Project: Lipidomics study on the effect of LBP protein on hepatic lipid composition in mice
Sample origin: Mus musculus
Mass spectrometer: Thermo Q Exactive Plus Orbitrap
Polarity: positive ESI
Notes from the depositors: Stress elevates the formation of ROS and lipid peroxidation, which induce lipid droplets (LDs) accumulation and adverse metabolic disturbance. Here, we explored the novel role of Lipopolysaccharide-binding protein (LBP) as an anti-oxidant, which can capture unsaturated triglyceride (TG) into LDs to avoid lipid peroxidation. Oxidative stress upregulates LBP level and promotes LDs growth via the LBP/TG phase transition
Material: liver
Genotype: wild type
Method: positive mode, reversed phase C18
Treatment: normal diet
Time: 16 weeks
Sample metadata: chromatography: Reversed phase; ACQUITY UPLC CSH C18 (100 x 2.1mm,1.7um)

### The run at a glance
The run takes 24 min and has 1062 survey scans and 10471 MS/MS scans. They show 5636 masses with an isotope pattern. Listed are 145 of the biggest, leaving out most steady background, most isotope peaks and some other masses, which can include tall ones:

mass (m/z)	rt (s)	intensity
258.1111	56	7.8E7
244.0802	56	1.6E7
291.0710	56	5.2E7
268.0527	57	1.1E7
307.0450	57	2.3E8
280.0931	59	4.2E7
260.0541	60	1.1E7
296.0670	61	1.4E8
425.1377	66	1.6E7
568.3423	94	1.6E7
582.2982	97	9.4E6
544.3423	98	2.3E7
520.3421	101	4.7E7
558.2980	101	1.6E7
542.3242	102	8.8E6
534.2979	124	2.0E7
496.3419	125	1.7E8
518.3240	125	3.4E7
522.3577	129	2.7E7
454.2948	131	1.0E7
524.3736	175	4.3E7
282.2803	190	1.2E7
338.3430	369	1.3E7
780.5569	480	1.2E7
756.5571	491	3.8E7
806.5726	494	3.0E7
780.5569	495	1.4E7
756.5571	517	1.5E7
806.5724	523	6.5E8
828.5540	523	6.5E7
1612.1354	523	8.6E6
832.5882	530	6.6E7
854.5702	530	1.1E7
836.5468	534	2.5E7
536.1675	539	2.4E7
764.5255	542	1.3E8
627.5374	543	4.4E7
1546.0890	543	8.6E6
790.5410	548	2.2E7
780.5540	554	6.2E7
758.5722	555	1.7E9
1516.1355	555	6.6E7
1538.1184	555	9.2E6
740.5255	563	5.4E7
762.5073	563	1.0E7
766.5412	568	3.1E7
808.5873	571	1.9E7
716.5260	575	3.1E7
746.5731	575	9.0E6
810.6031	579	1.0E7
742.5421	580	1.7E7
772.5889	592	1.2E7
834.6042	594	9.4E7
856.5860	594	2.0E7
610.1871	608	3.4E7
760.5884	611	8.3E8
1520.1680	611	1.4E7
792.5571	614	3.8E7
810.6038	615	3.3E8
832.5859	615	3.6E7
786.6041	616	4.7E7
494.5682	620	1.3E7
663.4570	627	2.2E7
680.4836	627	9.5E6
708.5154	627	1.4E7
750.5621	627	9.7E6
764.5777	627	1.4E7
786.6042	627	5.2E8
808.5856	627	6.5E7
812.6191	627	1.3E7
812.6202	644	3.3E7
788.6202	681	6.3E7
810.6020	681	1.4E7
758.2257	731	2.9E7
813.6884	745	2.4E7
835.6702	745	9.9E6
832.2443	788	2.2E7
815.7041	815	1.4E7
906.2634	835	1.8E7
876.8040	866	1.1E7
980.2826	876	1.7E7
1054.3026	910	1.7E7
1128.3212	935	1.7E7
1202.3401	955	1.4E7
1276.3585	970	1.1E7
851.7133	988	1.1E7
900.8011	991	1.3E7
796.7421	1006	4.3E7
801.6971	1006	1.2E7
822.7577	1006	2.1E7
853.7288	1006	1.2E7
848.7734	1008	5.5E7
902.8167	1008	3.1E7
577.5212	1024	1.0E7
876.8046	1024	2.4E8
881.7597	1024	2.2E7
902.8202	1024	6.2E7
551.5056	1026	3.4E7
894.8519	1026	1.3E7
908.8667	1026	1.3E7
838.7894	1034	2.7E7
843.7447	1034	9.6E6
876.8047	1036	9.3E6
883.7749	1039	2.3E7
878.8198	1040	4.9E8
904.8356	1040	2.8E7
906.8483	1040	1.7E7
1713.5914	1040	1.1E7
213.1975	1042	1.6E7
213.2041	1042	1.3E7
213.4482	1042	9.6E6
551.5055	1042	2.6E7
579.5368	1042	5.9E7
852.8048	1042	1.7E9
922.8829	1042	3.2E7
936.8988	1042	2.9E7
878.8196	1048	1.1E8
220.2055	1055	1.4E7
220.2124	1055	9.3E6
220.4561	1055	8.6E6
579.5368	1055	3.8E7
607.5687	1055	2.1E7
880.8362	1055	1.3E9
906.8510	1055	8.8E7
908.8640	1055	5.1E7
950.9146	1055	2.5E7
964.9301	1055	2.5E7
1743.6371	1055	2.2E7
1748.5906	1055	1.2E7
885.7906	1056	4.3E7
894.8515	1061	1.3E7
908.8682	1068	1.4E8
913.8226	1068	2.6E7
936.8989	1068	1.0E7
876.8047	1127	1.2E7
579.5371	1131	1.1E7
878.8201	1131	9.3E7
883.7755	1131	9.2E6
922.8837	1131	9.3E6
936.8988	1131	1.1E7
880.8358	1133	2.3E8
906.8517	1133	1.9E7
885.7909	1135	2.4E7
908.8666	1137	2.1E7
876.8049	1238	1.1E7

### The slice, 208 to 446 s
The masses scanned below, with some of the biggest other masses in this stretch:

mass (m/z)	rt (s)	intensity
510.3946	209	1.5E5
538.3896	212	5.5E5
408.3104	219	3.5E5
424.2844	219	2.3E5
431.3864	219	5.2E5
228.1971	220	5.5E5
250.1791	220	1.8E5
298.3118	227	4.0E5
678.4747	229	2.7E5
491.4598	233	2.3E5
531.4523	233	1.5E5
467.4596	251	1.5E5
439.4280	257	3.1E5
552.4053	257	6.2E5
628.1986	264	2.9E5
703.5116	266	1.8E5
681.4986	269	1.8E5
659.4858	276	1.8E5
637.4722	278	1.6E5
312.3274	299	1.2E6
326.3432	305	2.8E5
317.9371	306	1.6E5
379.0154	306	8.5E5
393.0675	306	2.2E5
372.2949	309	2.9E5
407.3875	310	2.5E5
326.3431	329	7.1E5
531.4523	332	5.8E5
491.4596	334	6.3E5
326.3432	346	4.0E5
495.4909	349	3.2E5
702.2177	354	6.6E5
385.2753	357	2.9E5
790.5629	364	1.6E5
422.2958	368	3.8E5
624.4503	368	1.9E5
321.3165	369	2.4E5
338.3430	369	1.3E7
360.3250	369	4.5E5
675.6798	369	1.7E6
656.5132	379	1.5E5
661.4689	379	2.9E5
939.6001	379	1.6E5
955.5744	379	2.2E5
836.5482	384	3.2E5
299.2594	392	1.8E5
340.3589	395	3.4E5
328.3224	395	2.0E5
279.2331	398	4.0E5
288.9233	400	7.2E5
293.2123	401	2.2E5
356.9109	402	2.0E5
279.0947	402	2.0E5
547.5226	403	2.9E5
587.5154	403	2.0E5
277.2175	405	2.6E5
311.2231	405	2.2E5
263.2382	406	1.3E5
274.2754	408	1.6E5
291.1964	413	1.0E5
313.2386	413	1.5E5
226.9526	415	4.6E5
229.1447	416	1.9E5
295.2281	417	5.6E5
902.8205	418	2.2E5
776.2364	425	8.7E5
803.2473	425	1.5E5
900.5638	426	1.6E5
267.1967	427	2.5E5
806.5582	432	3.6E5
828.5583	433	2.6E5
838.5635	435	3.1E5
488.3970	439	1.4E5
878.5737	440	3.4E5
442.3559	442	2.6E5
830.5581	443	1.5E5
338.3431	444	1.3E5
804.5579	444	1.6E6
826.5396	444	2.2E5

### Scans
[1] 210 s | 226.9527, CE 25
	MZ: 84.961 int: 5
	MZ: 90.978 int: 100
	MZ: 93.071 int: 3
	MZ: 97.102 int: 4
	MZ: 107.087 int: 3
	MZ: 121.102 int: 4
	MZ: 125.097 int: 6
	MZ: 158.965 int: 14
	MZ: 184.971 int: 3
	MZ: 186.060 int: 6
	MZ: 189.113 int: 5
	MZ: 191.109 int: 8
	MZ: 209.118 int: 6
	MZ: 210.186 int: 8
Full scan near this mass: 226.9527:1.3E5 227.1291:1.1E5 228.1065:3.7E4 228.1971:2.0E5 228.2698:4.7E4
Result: Likely salt cluster ion. (p = 0.97) The spectrum may be mixed.

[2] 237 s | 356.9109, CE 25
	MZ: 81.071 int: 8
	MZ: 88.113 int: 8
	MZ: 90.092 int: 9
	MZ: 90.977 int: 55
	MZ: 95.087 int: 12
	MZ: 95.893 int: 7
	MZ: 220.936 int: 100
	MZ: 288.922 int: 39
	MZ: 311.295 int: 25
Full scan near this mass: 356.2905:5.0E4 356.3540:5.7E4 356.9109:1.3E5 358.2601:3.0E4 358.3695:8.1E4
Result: Low-mass fragments fit 95.087 C7H11+, 90.092 C4H12NO+, 88.113 C5H14N+, 81.071 C6H9+.

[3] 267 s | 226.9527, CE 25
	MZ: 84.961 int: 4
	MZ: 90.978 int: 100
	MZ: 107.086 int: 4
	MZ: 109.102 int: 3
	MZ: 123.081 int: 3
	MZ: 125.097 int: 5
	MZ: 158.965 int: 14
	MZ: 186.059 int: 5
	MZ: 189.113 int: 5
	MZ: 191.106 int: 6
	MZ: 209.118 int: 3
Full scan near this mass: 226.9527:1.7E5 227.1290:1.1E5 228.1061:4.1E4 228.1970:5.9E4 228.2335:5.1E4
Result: Likely salt cluster ion. (p = 0.97) The spectrum may be mixed.

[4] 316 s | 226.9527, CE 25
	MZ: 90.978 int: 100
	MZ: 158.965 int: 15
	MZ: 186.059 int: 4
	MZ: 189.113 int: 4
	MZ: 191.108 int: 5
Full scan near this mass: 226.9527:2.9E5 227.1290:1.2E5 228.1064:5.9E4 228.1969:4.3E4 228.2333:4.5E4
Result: Likely salt cluster ion. (p = 0.97)

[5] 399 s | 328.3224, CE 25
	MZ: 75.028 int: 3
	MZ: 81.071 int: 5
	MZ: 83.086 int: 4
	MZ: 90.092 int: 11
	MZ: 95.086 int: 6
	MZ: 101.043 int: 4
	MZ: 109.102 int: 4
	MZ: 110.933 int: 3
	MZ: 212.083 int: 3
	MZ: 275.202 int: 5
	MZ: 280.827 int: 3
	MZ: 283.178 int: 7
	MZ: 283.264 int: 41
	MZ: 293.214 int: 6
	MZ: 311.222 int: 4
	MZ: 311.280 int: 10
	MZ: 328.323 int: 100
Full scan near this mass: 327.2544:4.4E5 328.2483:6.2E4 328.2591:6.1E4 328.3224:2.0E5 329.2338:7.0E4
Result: The ion is C20H42NO2+.

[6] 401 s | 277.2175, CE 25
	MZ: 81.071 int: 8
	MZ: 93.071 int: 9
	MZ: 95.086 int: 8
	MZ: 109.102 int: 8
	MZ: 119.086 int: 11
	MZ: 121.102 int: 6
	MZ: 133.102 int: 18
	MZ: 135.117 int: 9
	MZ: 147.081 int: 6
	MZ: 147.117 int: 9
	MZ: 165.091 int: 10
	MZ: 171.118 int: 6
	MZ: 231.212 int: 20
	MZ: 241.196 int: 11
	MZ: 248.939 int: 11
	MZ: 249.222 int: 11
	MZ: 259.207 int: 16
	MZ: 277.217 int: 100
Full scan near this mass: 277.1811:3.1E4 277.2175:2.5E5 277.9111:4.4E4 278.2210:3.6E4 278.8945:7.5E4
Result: Losses from the precursor: H2O to 259.207, CH2O2 to 231.212. Low-mass fragments fit 135.117 C10H15+, 133.102 C10H13+, 119.086 C9H11+, 93.071 C7H9+, 81.071 C6H9+.

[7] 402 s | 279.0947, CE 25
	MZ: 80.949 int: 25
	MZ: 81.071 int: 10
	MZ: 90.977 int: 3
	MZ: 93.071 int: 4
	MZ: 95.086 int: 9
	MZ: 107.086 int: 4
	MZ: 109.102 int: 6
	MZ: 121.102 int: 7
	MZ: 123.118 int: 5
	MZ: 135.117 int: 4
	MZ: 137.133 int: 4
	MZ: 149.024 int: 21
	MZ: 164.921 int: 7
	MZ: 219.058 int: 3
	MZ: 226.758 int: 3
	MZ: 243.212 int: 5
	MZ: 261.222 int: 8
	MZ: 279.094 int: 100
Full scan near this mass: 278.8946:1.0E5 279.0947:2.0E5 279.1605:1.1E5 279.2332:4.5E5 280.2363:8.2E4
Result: Tentative composition C18H16OP+. A better scan would help confirm this. The spectrum may be mixed.

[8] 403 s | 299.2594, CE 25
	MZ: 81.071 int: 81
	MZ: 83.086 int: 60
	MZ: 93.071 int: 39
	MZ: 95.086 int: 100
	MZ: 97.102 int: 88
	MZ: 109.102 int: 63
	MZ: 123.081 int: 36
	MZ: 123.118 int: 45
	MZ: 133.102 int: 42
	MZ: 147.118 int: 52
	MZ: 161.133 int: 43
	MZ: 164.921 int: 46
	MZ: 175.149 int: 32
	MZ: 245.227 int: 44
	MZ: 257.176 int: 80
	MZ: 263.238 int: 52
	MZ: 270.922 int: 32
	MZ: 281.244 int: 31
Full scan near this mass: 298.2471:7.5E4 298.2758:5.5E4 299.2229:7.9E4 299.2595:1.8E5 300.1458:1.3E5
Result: C18H35O3+; most likely C18H34O3 as [M+H]+. No structure assigned. (p = 0.75) The spectrum may be mixed.
Structure candidates for C18H34O3 [M+H]+, most likely first: FA 18:1+1O, CCCCCCCCC1OC1CCCCCCCC(=O)O 0.11; 10-Oxooctadecanoic acid, CCCCCCCCC(=O)CCCCCCCCC(=O)O 0.05; 12-Oxooctadecanoic acid, CCCCCCC(=O)CCCCCCCCCCC(=O)O 0.04; none of these 0.80

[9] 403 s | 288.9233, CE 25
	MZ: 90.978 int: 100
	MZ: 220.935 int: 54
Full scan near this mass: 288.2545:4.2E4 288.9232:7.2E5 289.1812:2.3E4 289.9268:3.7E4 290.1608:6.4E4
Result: Likely inorganic or metal-containing ion. (p = 0.65)

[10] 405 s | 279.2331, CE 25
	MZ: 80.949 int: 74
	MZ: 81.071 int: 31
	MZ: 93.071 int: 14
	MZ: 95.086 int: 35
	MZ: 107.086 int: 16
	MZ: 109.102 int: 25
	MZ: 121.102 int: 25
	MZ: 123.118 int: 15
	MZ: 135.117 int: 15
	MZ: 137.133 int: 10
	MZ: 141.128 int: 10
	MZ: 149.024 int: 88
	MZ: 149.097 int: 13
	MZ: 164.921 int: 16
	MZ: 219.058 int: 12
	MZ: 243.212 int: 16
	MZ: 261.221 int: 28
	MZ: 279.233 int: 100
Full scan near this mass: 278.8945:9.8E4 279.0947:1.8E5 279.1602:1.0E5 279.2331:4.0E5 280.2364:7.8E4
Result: The ion is C18H31O2+. The spectrum may be mixed.

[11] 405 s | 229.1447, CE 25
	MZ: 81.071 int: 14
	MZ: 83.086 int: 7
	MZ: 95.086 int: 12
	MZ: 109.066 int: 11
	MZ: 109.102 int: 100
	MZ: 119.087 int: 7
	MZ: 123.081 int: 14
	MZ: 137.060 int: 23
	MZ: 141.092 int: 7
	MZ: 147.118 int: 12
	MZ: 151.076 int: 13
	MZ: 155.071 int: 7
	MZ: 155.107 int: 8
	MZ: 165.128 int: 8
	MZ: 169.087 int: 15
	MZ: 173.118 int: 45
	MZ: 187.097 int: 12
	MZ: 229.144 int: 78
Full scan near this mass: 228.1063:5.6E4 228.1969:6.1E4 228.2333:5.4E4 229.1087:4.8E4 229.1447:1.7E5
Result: Tentative formulas, best first: C12H21O4+ 0.78. Top candidate: [M+H]+ of C12H20O4. Low-mass fragments fit 123.081 C8H11O+, 109.102 C8H13+, 109.066 C7H9O+, 95.086 C7H11+, 81.071 C6H9+.

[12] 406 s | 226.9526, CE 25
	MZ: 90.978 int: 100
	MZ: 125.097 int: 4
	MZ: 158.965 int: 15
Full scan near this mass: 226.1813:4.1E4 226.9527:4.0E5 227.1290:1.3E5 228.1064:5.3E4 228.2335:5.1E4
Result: Likely salt cluster ion. (p = 0.97)

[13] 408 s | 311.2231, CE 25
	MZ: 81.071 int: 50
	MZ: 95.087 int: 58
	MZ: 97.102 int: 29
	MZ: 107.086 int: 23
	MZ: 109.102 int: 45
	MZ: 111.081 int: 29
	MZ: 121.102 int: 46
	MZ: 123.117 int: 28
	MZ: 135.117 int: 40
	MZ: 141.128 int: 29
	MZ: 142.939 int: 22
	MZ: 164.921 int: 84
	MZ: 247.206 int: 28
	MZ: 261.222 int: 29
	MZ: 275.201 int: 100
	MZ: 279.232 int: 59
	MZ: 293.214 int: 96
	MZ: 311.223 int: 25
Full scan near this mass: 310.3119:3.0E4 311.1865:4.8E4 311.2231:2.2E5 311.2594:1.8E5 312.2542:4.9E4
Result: The ion is C18H31O4+. (p = 0.97) The spectrum may be mixed.

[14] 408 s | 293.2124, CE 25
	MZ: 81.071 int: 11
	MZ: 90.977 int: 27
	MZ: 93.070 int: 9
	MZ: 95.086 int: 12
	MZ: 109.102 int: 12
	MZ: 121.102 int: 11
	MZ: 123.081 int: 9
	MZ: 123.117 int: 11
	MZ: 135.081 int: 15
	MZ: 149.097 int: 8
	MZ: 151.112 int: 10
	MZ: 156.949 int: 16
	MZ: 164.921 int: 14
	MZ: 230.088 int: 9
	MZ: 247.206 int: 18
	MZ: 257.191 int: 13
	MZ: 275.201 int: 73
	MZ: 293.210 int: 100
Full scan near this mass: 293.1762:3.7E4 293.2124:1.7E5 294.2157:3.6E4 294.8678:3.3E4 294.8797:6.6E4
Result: Low-mass fragments fit 135.081 C9H11O+, 123.117 C9H15+, 109.102 C8H13+, 95.086 C7H11+, 81.071 C6H9+.

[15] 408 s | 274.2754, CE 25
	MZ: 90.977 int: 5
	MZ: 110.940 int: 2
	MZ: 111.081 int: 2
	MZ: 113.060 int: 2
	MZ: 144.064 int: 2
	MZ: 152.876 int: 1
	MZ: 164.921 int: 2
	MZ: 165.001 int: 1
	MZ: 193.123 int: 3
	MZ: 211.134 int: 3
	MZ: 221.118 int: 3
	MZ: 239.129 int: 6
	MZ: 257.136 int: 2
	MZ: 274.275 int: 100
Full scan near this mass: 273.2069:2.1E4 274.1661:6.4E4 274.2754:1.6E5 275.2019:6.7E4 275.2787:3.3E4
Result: Tentative composition C16H36NO2+.

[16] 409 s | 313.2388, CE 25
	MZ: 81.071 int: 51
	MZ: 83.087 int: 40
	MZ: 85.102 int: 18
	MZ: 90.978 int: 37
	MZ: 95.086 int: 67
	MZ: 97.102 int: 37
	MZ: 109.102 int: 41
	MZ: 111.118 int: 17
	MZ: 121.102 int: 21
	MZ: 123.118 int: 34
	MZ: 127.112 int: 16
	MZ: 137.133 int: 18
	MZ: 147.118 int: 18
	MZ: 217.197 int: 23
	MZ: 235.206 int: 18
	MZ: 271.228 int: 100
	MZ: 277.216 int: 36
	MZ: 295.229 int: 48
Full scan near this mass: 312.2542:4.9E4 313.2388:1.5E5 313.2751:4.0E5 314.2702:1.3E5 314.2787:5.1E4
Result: The ion is C18H33O4+. (p = 0.98) The spectrum may be mixed.

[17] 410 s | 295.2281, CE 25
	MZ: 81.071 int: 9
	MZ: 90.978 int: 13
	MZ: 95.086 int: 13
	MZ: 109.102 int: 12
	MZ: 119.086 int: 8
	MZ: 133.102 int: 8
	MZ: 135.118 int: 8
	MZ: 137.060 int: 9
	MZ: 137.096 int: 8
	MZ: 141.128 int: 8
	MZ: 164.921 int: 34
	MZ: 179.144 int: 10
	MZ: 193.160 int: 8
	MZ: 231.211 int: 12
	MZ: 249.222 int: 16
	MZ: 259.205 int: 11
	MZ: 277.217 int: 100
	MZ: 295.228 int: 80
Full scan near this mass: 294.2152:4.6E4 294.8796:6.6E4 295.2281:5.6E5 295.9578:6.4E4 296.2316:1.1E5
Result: The ion is C18H31O3+.

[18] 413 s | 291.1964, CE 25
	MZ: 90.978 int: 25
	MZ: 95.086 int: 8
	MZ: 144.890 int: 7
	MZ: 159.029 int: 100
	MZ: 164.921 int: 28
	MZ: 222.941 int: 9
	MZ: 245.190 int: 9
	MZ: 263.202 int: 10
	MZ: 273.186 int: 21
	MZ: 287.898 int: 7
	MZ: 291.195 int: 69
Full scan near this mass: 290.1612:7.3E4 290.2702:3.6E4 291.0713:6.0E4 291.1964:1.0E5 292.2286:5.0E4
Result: Low-mass fragments fit 95.086 C7H11+. The spectrum may be mixed.

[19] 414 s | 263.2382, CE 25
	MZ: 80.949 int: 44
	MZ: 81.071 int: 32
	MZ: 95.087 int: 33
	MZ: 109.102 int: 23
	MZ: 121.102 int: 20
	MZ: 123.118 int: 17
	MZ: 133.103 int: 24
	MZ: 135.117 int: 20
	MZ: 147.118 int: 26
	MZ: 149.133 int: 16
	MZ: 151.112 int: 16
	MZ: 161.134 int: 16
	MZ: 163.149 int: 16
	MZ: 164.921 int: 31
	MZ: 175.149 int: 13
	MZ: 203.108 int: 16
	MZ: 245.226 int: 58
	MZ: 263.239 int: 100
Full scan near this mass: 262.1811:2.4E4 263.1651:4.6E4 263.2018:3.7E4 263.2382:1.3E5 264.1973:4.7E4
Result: The ion is C18H31O+. (p = 1.00) The spectrum may be mixed.

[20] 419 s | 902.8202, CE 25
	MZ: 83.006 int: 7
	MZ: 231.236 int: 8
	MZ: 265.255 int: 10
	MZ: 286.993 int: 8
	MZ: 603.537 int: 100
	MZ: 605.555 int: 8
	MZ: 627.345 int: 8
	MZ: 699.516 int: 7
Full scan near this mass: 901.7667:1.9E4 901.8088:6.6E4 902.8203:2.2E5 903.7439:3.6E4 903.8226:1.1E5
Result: Lipid: TG 54:3 (C57H104O6, [M+NH4]+).

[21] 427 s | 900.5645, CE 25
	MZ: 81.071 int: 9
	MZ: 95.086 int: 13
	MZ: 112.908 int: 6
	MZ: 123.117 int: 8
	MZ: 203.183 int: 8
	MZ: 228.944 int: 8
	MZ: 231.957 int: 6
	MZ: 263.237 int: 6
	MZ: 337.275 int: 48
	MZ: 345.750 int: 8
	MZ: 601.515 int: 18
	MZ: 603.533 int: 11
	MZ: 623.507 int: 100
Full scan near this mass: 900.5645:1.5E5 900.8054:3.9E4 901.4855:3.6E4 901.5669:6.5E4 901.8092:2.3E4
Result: PI 38:6, C47H79O13P, [M+NH4]+; phosphatidylinositol by its class-specific fragments.

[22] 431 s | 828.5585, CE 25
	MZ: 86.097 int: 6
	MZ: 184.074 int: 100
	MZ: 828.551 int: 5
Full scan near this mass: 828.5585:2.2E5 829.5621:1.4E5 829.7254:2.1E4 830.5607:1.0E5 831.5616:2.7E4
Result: PC 40:9, C48H78NO8P, [M+H]+; phosphatidylcholine by its class-specific fragments.

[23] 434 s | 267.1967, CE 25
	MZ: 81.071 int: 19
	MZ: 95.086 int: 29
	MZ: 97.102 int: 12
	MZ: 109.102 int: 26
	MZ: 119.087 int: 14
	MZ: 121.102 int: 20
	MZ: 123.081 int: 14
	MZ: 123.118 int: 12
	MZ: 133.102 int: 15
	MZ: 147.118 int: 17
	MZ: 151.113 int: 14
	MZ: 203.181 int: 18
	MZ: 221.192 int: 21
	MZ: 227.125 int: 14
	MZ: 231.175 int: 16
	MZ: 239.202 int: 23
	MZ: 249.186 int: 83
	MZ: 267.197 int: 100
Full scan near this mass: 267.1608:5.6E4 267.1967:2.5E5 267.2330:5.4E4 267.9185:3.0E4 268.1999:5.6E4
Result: The ion is C16H27O3+. (p = 1.00)

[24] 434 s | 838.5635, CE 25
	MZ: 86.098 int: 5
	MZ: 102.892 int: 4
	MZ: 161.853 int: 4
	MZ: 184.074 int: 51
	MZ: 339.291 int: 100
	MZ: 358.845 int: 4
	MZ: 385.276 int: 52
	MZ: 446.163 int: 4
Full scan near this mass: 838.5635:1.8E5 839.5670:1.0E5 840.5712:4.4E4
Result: C46H81NO10P+; most likely C46H80NO10P as [M+H]+. No structure assigned. (p = 0.97) Likely class: Glycerophospholipids.

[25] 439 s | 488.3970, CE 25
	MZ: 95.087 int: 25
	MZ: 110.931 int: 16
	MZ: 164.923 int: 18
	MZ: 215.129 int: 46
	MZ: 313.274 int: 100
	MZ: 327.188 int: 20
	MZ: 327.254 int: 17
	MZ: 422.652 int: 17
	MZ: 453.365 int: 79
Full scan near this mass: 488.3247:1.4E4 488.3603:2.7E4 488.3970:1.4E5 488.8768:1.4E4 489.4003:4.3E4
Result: The ion is C27H54NO6+. A better scan would help confirm this.

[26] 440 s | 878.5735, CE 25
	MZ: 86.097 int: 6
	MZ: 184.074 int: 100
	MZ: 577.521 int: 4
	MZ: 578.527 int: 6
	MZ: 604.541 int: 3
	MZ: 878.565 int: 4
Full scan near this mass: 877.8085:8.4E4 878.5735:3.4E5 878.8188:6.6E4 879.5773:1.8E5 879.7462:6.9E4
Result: [M+H]+ of PC 44:12, C52H80NO8P (rule-based lipid annotation).

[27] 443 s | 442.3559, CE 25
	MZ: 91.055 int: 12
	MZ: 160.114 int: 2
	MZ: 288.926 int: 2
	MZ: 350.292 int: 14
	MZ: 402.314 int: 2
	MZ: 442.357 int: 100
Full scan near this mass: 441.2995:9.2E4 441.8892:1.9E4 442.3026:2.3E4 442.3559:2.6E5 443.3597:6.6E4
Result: Tentative formulas, best first: C25H48NO5+ 0.40. Low-mass fragments fit 91.055 C7H7+. Commonly read as 91.055 (benzyl or tropylium), though other structures fit.

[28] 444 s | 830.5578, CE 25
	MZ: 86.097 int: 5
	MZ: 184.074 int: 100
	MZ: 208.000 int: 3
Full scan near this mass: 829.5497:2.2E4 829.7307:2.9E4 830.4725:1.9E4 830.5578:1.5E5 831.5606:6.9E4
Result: Tentative composition C44H81NO11P+. (p = 0.77)

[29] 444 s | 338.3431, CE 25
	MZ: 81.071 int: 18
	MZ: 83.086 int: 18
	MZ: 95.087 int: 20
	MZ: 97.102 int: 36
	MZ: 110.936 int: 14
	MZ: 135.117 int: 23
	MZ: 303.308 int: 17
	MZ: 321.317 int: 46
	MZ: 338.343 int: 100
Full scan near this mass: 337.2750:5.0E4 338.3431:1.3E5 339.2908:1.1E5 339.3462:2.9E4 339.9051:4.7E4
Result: The ion is C22H44NO+. (p = 1.00) Likely class: Fatty Acyls.

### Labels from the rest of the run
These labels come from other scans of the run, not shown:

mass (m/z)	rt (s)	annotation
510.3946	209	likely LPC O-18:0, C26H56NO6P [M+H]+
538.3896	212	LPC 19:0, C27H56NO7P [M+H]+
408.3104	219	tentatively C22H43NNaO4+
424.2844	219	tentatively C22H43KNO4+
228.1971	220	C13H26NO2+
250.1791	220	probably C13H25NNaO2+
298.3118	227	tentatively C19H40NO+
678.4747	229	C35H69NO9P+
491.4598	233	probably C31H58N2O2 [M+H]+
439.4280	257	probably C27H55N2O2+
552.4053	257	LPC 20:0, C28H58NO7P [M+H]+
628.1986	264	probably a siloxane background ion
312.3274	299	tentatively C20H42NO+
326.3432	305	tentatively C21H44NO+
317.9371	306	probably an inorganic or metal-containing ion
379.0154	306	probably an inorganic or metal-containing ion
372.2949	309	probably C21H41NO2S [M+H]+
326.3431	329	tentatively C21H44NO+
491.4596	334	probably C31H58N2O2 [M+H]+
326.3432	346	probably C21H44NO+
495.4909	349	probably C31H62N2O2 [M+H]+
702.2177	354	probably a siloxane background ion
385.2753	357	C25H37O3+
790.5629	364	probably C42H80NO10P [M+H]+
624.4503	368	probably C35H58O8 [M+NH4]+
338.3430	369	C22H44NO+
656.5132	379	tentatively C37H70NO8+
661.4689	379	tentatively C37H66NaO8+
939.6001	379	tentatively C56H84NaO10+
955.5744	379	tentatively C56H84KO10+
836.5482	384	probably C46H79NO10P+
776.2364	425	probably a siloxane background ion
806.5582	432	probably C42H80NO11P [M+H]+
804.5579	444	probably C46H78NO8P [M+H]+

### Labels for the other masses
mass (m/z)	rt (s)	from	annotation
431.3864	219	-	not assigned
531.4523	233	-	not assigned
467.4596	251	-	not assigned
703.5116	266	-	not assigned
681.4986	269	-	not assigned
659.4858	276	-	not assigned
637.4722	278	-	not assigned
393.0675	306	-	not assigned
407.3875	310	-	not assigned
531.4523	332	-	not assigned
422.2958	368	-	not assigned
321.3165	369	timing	probably [M+H-NH3]+ of the molecule that gives 338.3430 (C22H43NO)
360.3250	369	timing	probably [M+Na]+ of the molecule that gives 338.3430 (C22H43NO)
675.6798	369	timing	probably [2M+H]+ of the molecule that gives 338.3430 (C22H43NO)
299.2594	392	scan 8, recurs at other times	probably C18H34O3 [M+H]+ (the spectrum may be mixed) (perhaps background, or a peak's tail)
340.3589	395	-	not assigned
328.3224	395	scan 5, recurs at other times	probably C20H42NO2+ (perhaps background, or a peak's tail)
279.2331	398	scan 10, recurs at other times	probably C18H31O2+ (the spectrum may be mixed) (perhaps background, or a peak's tail)
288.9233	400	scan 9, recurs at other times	probably an inorganic or metal-containing ion (perhaps background, or a peak's tail)
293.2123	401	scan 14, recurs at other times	not assigned (perhaps background, or a peak's tail)
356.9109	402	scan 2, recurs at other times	not assigned (perhaps background, or a peak's tail)
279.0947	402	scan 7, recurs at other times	tentatively C18H16OP+ (the spectrum may be mixed) (perhaps background, or a peak's tail)
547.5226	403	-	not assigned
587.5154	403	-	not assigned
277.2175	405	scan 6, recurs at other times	not assigned (perhaps background, or a peak's tail)
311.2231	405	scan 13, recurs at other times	C18H31O4+ (the spectrum may be mixed) (perhaps background, or a peak's tail)
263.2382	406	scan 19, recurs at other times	C18H31O+ (the spectrum may be mixed) (perhaps background, or a peak's tail)
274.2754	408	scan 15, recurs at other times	tentatively C16H36NO2+ (perhaps background, or a peak's tail)
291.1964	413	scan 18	not assigned
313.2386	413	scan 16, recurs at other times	C18H33O4+ (the spectrum may be mixed) (perhaps background, or a peak's tail)
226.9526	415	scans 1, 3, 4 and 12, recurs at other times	probably a salt cluster ion (perhaps background, or a peak's tail)
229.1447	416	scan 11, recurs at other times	not assigned (perhaps background, or a peak's tail)
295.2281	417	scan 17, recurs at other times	probably C18H31O3+ (perhaps background, or a peak's tail)
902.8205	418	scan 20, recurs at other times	TG 54:3, C57H104O6 [M+NH4]+ (perhaps background, or a peak's tail)
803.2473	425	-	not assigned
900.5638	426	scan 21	PI 38:6, C47H79O13P [M+NH4]+
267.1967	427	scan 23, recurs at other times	C16H27O3+ (perhaps background, or a peak's tail)
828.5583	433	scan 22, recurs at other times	PC 40:9, C48H78NO8P [M+H]+ (perhaps background, or a peak's tail)
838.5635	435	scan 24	probably C46H80NO10P [M+H]+
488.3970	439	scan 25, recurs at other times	probably C27H54NO6+ (perhaps background, or a peak's tail)
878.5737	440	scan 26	PC 44:12, C52H80NO8P [M+H]+
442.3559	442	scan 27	not assigned
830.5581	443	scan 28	tentatively C44H81NO11P+
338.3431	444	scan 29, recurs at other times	C22H44NO+ (perhaps background, or a peak's tail)
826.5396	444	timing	probably [M+Na]+ of the molecule that gives 804.5579 (C46H78NO8P)

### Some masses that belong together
- At 369 s, 4 masses probably come from one molecule, C22H43NO: 338.3430 [M+H]+, 360.3250 [M+Na]+, 675.6798 [2M+H]+ and 321.3165 [M+H-NH3]+.
- At 444 s, 2 masses probably come from one molecule, C46H78NO8P: 804.5579 [M+H]+ and 826.5396 [M+Na]+.